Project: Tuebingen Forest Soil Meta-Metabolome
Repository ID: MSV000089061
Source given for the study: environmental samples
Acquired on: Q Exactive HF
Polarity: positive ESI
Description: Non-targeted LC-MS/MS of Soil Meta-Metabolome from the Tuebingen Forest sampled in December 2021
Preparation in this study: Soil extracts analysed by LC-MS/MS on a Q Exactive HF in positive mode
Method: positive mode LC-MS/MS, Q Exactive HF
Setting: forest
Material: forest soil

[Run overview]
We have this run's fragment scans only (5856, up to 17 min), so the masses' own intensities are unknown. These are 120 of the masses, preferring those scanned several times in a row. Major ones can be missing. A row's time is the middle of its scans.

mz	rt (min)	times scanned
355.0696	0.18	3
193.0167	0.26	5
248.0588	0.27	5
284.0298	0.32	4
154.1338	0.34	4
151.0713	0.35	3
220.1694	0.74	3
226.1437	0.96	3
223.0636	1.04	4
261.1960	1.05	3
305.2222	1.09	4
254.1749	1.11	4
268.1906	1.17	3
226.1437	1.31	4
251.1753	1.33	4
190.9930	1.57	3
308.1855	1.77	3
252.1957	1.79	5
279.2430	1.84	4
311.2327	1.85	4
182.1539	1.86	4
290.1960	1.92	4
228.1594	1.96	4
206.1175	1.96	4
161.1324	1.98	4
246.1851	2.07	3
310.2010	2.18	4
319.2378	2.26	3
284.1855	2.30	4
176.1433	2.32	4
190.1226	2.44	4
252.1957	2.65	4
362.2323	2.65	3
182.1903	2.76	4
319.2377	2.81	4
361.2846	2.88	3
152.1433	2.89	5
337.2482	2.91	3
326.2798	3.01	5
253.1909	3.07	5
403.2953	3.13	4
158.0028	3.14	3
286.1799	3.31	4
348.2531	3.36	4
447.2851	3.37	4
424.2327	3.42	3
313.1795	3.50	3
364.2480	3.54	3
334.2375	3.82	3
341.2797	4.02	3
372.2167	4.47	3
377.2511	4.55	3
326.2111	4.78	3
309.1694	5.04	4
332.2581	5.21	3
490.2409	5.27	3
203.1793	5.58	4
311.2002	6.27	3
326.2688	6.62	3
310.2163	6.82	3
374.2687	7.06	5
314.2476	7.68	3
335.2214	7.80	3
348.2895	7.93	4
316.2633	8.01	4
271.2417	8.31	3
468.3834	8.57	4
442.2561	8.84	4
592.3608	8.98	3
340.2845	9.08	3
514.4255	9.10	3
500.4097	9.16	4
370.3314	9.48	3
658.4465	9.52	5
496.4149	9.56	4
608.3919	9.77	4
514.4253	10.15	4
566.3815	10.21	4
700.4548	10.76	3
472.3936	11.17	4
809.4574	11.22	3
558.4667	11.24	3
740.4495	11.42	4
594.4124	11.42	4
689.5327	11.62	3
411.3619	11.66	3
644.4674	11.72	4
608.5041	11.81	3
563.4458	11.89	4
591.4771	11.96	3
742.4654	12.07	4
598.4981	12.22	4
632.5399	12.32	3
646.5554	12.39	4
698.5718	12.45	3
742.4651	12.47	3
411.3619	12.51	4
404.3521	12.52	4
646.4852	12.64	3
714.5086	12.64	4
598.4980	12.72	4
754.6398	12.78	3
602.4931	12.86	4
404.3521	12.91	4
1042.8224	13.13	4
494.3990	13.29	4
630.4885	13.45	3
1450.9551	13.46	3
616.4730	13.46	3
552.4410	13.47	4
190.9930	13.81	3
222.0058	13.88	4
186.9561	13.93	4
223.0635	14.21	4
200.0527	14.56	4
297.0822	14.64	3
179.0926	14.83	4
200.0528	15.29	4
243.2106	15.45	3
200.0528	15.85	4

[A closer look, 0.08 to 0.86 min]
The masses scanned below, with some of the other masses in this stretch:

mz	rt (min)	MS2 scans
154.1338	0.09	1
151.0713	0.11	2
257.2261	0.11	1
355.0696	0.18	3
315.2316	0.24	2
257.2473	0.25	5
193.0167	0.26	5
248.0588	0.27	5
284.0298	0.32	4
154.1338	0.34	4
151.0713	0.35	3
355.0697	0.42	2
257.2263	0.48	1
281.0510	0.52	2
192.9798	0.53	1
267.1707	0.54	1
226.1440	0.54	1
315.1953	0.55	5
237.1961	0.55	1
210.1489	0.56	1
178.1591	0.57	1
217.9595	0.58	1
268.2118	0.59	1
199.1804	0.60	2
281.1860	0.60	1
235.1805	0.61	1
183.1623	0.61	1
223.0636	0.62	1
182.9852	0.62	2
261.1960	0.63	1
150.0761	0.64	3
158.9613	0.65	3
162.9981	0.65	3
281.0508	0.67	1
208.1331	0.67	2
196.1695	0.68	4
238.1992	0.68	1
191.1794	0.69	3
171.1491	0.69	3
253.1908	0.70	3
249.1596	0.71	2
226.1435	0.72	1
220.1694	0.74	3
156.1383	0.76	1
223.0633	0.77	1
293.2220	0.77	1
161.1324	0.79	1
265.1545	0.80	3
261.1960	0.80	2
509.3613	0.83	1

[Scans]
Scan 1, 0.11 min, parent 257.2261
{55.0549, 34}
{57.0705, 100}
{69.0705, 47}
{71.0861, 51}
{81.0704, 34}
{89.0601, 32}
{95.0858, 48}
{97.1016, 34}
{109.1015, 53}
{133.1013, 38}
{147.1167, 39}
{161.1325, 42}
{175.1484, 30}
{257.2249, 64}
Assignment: Fragments with one fitting formula: 109.1015 C8H13+, 97.1016 C7H13+, 95.0858 C7H11+, 81.0704 C6H9+. No formula scored well. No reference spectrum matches.

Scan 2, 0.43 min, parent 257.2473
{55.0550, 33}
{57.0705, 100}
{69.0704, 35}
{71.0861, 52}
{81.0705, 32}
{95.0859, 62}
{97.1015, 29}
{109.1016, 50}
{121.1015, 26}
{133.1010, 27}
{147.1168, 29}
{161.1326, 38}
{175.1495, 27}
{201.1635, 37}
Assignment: C16H33O2+; most likely C16H32O2 as [M+H]+. No structure assigned.
Peaks: 55.0550 C4H7+ | 57.0705 C4H9+ | 69.0704 C5H9+ (loss of C11H24O2) | 71.0861 C5H11+ (loss of C11H22O2) | 81.0705 C6H9+ | 95.0859 C7H11+ | 97.1015 C7H13+ (loss of C9H20O2) | 109.1016 C8H13+

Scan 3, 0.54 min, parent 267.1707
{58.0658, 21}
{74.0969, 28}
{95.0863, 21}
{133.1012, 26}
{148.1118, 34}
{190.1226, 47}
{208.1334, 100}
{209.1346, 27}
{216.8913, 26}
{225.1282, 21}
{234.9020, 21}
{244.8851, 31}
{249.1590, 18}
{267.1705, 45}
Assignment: Best ion formula, uncertain: C14H23N2O3+. This ion alone may not settle the call.
Peaks: 58.0658 C3H8N+ | 74.0969 C4H12N+ (loss of C10H11NO3) | 95.0863 C7H11+ (loss of C7H12N2O3) | 148.1118 C10H14N+ (loss of C4H9NO3) | 190.1226 C12H16NO+ (loss of C2H7NO2) | 208.1334 C12H18NO2+ (loss of C2H5NO) | 267.1705 C14H23N2O3+ (precursor)

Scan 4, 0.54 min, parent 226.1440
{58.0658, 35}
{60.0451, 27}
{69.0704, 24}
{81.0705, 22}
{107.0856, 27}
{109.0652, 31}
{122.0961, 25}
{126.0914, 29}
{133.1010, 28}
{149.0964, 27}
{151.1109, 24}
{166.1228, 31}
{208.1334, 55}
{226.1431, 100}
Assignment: The ion is C12H20NO3+.
Peaks: 58.0658 C3H8N+ (loss of C9H12O3) | 60.0451 C2H6NO+ (loss of C10H14O2) | 69.0704 C5H9+ (loss of C7H11NO3) | 81.0705 C6H9+ (loss of C6H11NO3) | 107.0856 C8H11+ (loss of C4H9NO3) | 109.0652 C7H9O+ (loss of C5H11NO2) | 122.0961 C8H12N+ (loss of C4H8O3) | 126.0914 C7H12NO+ (loss of C5H8O2) | 149.0964 C10H13O+ (loss of C2H7NO2) | 151.1109 C10H15O+ (loss of C2H5NO2) | 166.1228 C10H16NO+ (loss of C2H4O2) | 208.1334 C12H18NO2+ (loss of H2O) | 226.1431 C12H20NO3+ (precursor)

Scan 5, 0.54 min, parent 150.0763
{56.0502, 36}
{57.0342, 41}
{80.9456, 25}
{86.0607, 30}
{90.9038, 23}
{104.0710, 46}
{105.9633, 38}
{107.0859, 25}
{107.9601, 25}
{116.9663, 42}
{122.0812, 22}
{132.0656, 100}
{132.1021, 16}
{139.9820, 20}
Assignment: C5H12NO4+; most likely C5H11NO4 as [M+H]+. No structure assigned. Much of the strong signal is not assigned to this ion.

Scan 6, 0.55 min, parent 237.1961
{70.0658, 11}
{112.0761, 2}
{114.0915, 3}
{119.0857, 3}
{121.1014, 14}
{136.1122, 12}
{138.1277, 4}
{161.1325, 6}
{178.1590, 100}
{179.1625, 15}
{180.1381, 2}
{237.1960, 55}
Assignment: The ion is C14H25N2O+.
Peaks: 70.0658 C4H8N+ (loss of C10H17NO) | 136.1122 C9H14N+ (loss of C5H11NO) | 138.1277 C9H16N+ (loss of C5H9NO) | 178.1590 C12H20N+ (loss of C2H5NO) | 237.1960 C14H25N2O+ (precursor)

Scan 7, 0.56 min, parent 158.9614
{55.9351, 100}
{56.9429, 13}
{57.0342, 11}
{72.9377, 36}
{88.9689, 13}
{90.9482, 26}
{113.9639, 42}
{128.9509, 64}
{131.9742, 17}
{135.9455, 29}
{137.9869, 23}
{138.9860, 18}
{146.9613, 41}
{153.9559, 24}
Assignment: Reads as salt cluster ion.

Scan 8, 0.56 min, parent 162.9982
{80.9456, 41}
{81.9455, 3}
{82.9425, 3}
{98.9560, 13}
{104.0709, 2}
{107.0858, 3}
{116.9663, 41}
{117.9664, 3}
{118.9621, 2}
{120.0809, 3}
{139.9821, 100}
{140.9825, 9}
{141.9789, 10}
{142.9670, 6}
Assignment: Reads as inorganic or metal-containing ion.

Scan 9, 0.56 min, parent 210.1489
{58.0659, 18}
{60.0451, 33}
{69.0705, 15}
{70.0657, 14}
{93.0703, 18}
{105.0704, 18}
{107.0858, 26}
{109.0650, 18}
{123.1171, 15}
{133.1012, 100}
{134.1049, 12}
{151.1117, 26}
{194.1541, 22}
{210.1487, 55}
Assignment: The ion is C12H20NO2+.
Peaks: 58.0659 C3H8N+ (loss of C9H12O2) | 60.0451 C2H6NO+ (loss of C10H14O) | 69.0705 C5H9+ (loss of C7H11NO2) | 70.0657 C4H8N+ (loss of C8H12O2) | 93.0703 C7H9+ (loss of C5H11NO2) | 105.0704 C8H9+ (loss of C4H11NO2) | 107.0858 C8H11+ (loss of C4H9NO2) | 109.0650 C7H9O+ (loss of C5H11NO) | 151.1117 C10H15O+ (loss of C2H5NO) | 210.1487 C12H20NO2+ (precursor)

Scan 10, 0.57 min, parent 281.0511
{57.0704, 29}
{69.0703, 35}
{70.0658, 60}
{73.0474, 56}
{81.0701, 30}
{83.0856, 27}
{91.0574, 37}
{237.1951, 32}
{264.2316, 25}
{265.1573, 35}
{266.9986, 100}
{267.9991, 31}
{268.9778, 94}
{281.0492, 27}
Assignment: Likely magnesium adduct ion: MgC8H16NO6Cl+. This scan alone may not settle the call.

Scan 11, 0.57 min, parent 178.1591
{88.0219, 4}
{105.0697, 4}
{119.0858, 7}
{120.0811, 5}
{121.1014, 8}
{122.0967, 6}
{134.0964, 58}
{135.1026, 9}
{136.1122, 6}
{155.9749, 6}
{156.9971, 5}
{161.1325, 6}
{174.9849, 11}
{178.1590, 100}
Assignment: C12H20N+; most likely C12H19N as [M+H]+. No structure assigned.
Peaks: 105.0697 C8H9+ (loss of C4H11N) | 119.0858 C9H11+ (loss of C3H9N) | 120.0811 C8H10N+ (loss of C4H10) | 122.0967 C8H12N+ (loss of C4H8) | 134.0964 C9H12N+ (loss of C3H8) | 136.1122 C9H14N+ (loss of C3H6) | 178.1590 C12H20N+ (precursor)

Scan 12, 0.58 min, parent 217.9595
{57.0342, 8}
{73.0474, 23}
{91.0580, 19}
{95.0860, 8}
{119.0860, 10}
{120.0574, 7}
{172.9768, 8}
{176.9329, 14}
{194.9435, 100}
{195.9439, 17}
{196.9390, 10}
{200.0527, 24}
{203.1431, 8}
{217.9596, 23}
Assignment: No formula scored well. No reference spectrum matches.

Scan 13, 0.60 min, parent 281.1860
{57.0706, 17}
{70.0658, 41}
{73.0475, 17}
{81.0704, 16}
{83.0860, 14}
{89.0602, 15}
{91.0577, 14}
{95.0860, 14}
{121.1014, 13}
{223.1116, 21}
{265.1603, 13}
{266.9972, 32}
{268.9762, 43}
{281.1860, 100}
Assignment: Fragments with one fitting formula: 95.0860 C7H11+, 89.0602 C4H9O2+, 83.0860 C6H11+, 81.0704 C6H9+. Possible markers: 89.0602 (polyethylene glycol unit). No formula scored well. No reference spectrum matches.

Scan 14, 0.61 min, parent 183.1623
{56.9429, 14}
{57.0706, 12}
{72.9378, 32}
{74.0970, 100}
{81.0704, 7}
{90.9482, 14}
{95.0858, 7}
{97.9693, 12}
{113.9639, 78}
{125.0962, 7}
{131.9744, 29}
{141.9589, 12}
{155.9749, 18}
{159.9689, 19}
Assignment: Fragments with one fitting formula: 125.0962 C8H13O+. No formula scored well. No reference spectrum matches.

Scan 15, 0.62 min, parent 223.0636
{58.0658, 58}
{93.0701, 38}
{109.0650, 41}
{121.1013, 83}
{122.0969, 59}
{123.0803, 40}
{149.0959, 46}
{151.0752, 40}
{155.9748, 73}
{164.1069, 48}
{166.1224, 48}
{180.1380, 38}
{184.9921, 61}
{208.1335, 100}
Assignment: Fragments with one fitting formula: 122.0969 C8H12N+, 109.0650 C7H9O+, 93.0701 C7H9+. No formula scored well. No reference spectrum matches.

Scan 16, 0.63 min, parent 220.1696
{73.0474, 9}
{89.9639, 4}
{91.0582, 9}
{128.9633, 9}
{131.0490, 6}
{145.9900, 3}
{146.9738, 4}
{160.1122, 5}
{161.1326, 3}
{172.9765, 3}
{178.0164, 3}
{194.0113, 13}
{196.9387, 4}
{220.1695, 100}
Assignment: Best ion formula, uncertain: C14H22NO+.

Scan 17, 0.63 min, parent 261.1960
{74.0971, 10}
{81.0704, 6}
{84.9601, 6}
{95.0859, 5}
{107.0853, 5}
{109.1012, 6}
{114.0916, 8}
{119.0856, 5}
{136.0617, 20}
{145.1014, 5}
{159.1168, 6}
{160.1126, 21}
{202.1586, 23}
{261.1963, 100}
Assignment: Best ion formula, uncertain: C16H25N2O+.
Peaks: 74.0971 C4H12N+ (loss of C12H13NO) | 81.0704 C6H9+ (loss of C10H16N2O) | 95.0859 C7H11+ (loss of C9H14N2O) | 107.0853 C8H11+ (loss of C8H14N2O) | 109.1012 C8H13+ (loss of C8H12N2O) | 114.0916 C6H12NO+ (loss of C10H13N) | 119.0856 C9H11+ (loss of C7H14N2O) | 160.1126 C11H14N+ (loss of C5H11NO) | 202.1586 C14H20N+ (loss of C2H5NO) | 261.1963 C16H25N2O+ (precursor)

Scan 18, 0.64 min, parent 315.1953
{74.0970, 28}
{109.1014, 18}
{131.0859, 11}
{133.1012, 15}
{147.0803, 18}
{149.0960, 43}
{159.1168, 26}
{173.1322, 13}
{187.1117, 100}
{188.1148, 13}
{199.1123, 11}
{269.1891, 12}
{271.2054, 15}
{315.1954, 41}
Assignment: [M+H]+ of C20H26O3; a weak lead is CC(C)c1ccc2c(c1)C(=O)CC1C(C)(C(=O)O)CCCC21C or something close to it. Likely class: Prenol lipids.
Structure candidates for C20H26O3 [M+H]+, most likely first: 6% CC(C)c1ccc2c(c1)C(=O)CC1C(C)(C(=O)O)CCCC21C | 6% 12-Oxograndiflorenic acid, C=C1CC23CCC4C(C)(C(=O)O)CCCC4(C)C2=CC(=O)C1C3 | 6% CC(C)c1ccc2c(c1)C(=O)CC1C(C)(OC=O)CCCC21C | 82% not listed
Peaks: 109.1014 C8H13+ | 147.0803 C10H11O+ (loss of C10H16O2) | 149.0960 C10H13O+ (loss of C10H14O2) | 187.1117 C13H15O+ (loss of C7H12O2) | 199.1123 C14H15O+ (loss of C6H12O2) | 271.2054 C19H27O+ (loss of CO2) | 315.1954 C20H27O3+ (precursor)

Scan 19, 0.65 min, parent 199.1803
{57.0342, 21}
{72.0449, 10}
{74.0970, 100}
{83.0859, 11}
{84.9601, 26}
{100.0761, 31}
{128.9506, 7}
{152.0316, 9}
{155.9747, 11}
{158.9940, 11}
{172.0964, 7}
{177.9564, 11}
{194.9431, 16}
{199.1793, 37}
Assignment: C11H23N2O+; most likely C11H22N2O as [M+H]+. No structure assigned. Likely class: Organic carbonic acids and derivatives.
Structure candidates for C11H22N2O [M+H]+, most likely first: 45% 3-cyclohexyl-1,1-diethylurea, CCN(CC)C(=O)NC1CCCCC1 | 55% not listed
Peaks: 57.0342 C3H5O+ (loss of C8H18N2) | 72.0449 C3H6NO+ (loss of C8H17N) | 74.0970 C4H12N+ (loss of C7H11NO) | 83.0859 C6H11+ (loss of C5H12N2O) | 100.0761 C5H10NO+ (loss of C6H13N) | 199.1793 C11H23N2O+ (precursor)

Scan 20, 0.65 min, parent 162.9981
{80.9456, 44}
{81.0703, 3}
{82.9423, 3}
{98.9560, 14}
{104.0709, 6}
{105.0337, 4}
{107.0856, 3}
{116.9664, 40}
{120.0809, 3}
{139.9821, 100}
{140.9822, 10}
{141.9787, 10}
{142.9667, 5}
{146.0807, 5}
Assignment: Reads as inorganic or metal-containing ion.

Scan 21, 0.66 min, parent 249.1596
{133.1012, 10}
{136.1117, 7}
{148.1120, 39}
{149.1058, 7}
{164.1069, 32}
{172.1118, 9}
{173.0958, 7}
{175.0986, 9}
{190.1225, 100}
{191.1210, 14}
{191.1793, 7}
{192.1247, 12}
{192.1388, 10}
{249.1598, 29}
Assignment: The ion is C14H21N2O2+. This ion alone may not settle the call.
Peaks: 136.1117 C9H14N+ (loss of C5H7NO2) | 148.1120 C10H14N+ (loss of C4H7NO2) | 164.1069 C10H14NO+ (loss of C4H7NO) | 172.1118 C12H14N+ (loss of C2H7NO2) | 173.0958 C12H13O+ (loss of C2H8N2O) | 190.1225 C12H16NO+ (loss of C2H5NO) | 192.1388 C12H18NO+ (loss of C2H3NO) | 249.1598 C14H21N2O2+ (precursor)

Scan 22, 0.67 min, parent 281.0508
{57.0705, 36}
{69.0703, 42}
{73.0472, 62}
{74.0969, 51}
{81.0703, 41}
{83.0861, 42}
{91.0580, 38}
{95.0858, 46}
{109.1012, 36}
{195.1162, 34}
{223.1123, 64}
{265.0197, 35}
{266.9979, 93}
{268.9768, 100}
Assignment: Likely magnesium adduct ion: MgC8H16NO6Cl+.

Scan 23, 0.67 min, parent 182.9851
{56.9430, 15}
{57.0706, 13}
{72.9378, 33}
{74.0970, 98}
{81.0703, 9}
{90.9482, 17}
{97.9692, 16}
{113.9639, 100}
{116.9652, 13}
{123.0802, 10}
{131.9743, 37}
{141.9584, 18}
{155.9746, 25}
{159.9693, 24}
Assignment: Reads as inorganic or metal-containing ion.

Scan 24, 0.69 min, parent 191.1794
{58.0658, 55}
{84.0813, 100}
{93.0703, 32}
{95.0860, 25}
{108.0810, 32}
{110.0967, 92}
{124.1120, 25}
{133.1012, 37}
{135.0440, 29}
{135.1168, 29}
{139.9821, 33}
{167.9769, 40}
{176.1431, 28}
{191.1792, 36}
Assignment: Fragments with one fitting formula: 95.0860 C7H11+, 93.0703 C7H9+. No formula scored well. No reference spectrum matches.

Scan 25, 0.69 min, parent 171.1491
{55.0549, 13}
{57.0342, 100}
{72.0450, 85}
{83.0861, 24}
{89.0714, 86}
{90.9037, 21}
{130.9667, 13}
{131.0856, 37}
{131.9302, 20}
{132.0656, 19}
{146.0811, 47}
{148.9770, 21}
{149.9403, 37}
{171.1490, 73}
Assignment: C9H19N2O+; most likely C9H18N2O as [M+H]+. No structure assigned.
Peaks: 55.0549 C4H7+ (loss of C5H12N2O) | 57.0342 C3H5O+ (loss of C6H14N2) | 72.0450 C3H6NO+ (loss of C6H13N) | 83.0861 C6H11+ (loss of C3H8N2O) | 89.0714 C3H9N2O+ (loss of C6H10) | 171.1490 C9H19N2O+ (precursor)

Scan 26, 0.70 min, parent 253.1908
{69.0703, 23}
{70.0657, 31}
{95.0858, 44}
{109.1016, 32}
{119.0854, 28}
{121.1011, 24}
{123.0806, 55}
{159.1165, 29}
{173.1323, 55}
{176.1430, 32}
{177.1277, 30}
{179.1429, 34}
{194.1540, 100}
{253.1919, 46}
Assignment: Best ion formula, uncertain: C14H25N2O2+. This ion alone may not settle the call.
Peaks: 69.0703 C5H9+ (loss of C9H16N2O2) | 70.0657 C4H8N+ (loss of C10H17NO2) | 95.0858 C7H11+ (loss of C7H14N2O2) | 109.1016 C8H13+ (loss of C6H12N2O2) | 119.0854 C9H11+ (loss of C5H14N2O2) | 123.0806 C8H11O+ (loss of C6H14N2O) | 176.1430 C12H18N+ (loss of C2H7NO2) | 177.1277 C12H17O+ (loss of C2H8N2O) | 179.1429 C12H19O+ (loss of C2H6N2O) | 194.1540 C12H20NO+ (loss of C2H5NO) | 253.1919 C14H25N2O2+ (precursor)

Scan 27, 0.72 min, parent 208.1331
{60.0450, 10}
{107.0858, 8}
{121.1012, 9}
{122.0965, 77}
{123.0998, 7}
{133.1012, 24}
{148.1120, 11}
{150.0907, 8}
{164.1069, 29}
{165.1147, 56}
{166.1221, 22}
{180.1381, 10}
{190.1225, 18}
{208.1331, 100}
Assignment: The ion is C12H18NO2+.
Peaks: 60.0450 C2H6NO+ (loss of C10H12O) | 107.0858 C8H11+ (loss of C4H7NO2) | 122.0965 C8H12N+ (loss of C4H6O2) | 148.1120 C10H14N+ (loss of C2H4O2) | 150.0907 C9H12NO+ (loss of C3H6O) | 164.1069 C10H14NO+ (loss of C2H4O) | 165.1147 C10H15NO+• | 166.1221 C10H16NO+ (loss of C2H2O) | 180.1381 C11H18NO+ (loss of CO) | 190.1225 C12H16NO+ (loss of H2O) | 208.1331 C12H18NO2+ (precursor)

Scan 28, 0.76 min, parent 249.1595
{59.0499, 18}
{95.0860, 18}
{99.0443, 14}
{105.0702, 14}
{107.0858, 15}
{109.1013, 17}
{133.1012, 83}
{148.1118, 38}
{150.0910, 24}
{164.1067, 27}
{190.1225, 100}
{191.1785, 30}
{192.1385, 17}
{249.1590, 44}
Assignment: The ion is C14H21N2O2+. This ion alone may not settle the call.
Peaks: 59.0499 C3H7O+ (loss of C11H14N2O) | 95.0860 C7H11+ (loss of C7H10N2O2) | 99.0443 C5H7O2+ (loss of C9H14N2) | 105.0702 C8H9+ (loss of C6H12N2O2) | 107.0858 C8H11+ (loss of C6H10N2O2) | 109.1013 C8H13+ (loss of C6H8N2O2) | 148.1118 C10H14N+ (loss of C4H7NO2) | 150.0910 C9H12NO+ (loss of C5H9NO) | 164.1067 C10H14NO+ (loss of C4H7NO) | 190.1225 C12H16NO+ (loss of C2H5NO) | 192.1385 C12H18NO+ (loss of C2H3NO) | 249.1590 C14H21N2O2+ (precursor)

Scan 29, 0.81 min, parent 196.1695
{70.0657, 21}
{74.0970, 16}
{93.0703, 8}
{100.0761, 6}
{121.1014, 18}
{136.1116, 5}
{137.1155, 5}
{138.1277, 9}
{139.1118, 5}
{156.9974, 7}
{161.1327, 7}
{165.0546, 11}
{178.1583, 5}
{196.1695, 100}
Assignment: The ion is C12H22NO+.
Peaks: 70.0657 C4H8N+ (loss of C8H14O) | 74.0970 C4H12N+ (loss of C8H10O) | 93.0703 C7H9+ (loss of C5H13NO) | 100.0761 C5H10NO+ (loss of C7H12) | 136.1116 C9H14N+ (loss of C3H8O) | 138.1277 C9H16N+ (loss of C3H6O) | 139.1118 C9H15O+ (loss of C3H7N) | 178.1583 C12H20N+ (loss of H2O) | 196.1695 C12H22NO+ (precursor)

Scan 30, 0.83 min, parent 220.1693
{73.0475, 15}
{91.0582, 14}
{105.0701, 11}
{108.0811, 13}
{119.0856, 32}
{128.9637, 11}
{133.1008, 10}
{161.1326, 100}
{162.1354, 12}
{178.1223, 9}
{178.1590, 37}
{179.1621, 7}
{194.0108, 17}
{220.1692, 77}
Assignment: C14H22NO+; most likely C14H21NO as [M+H]+. No structure assigned.
Peaks: 105.0701 C8H9+ (loss of C6H13NO) | 108.0811 C7H10N+ (loss of C7H12O) | 119.0856 C9H11+ (loss of C5H11NO) | 178.1223 C11H16NO+ (loss of C3H6) | 178.1590 C12H20N+ (loss of C2H2O) | 220.1692 C14H22NO+ (precursor)

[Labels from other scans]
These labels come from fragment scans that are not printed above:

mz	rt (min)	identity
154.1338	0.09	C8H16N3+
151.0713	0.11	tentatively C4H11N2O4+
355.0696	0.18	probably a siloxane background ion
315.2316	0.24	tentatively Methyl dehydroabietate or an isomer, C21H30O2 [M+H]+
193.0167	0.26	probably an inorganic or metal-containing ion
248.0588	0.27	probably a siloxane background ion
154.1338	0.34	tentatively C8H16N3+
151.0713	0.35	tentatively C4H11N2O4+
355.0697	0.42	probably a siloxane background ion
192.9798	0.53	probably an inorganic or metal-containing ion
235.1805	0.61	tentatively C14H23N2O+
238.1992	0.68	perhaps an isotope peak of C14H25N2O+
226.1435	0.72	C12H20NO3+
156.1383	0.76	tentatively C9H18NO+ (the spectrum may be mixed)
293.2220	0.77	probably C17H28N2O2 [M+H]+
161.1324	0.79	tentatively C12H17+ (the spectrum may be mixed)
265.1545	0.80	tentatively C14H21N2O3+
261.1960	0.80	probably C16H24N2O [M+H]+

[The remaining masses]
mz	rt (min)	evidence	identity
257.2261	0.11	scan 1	not assigned
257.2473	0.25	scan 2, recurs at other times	probably C16H32O2 [M+H]+ (perhaps background, or a peak's tail)
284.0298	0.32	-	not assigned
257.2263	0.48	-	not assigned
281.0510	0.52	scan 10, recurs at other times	probably a magnesium adduct ion (perhaps background, or a peak's tail)
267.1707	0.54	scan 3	tentatively C14H23N2O3+
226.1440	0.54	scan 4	C12H20NO3+
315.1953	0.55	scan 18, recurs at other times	tentatively CC(C)c1ccc2c(c1)C(=O)CC1C(C)(C(=O)O)CCCC21C or an isomer, C20H26O3 [M+H]+ (perhaps background, or a peak's tail)
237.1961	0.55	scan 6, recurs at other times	C14H25N2O+ (perhaps background, or a peak's tail)
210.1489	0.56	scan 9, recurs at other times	C12H20NO2+ (perhaps background, or a peak's tail)
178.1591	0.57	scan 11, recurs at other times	probably C12H19N [M+H]+ (perhaps background, or a peak's tail)
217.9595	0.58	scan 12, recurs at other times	not assigned (perhaps background, or a peak's tail)
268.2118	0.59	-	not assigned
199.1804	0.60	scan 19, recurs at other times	probably C11H22N2O [M+H]+ (perhaps background, or a peak's tail)
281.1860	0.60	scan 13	not assigned
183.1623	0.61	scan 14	not assigned
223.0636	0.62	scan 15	not assigned
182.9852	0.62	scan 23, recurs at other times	probably an inorganic or metal-containing ion (perhaps background, or a peak's tail)
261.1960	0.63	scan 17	tentatively C16H25N2O+
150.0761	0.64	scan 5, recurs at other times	probably C5H11NO4 [M+H]+ (the spectrum may be mixed) (perhaps background, or a peak's tail)
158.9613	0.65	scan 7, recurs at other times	probably a salt cluster ion (perhaps background, or a peak's tail)
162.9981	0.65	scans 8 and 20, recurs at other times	probably an inorganic or metal-containing ion (perhaps background, or a peak's tail)
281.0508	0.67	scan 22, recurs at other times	probably a magnesium adduct ion (perhaps background, or a peak's tail)
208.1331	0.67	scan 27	C12H18NO2+
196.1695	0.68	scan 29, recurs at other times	C12H22NO+ (perhaps background, or a peak's tail)
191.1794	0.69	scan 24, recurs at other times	not assigned (perhaps background, or a peak's tail)
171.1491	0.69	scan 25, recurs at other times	probably C9H18N2O [M+H]+ (perhaps background, or a peak's tail)
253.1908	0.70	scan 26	tentatively C14H25N2O2+
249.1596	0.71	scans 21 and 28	probably C14H21N2O2+
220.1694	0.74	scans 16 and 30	probably C14H21NO [M+H]+
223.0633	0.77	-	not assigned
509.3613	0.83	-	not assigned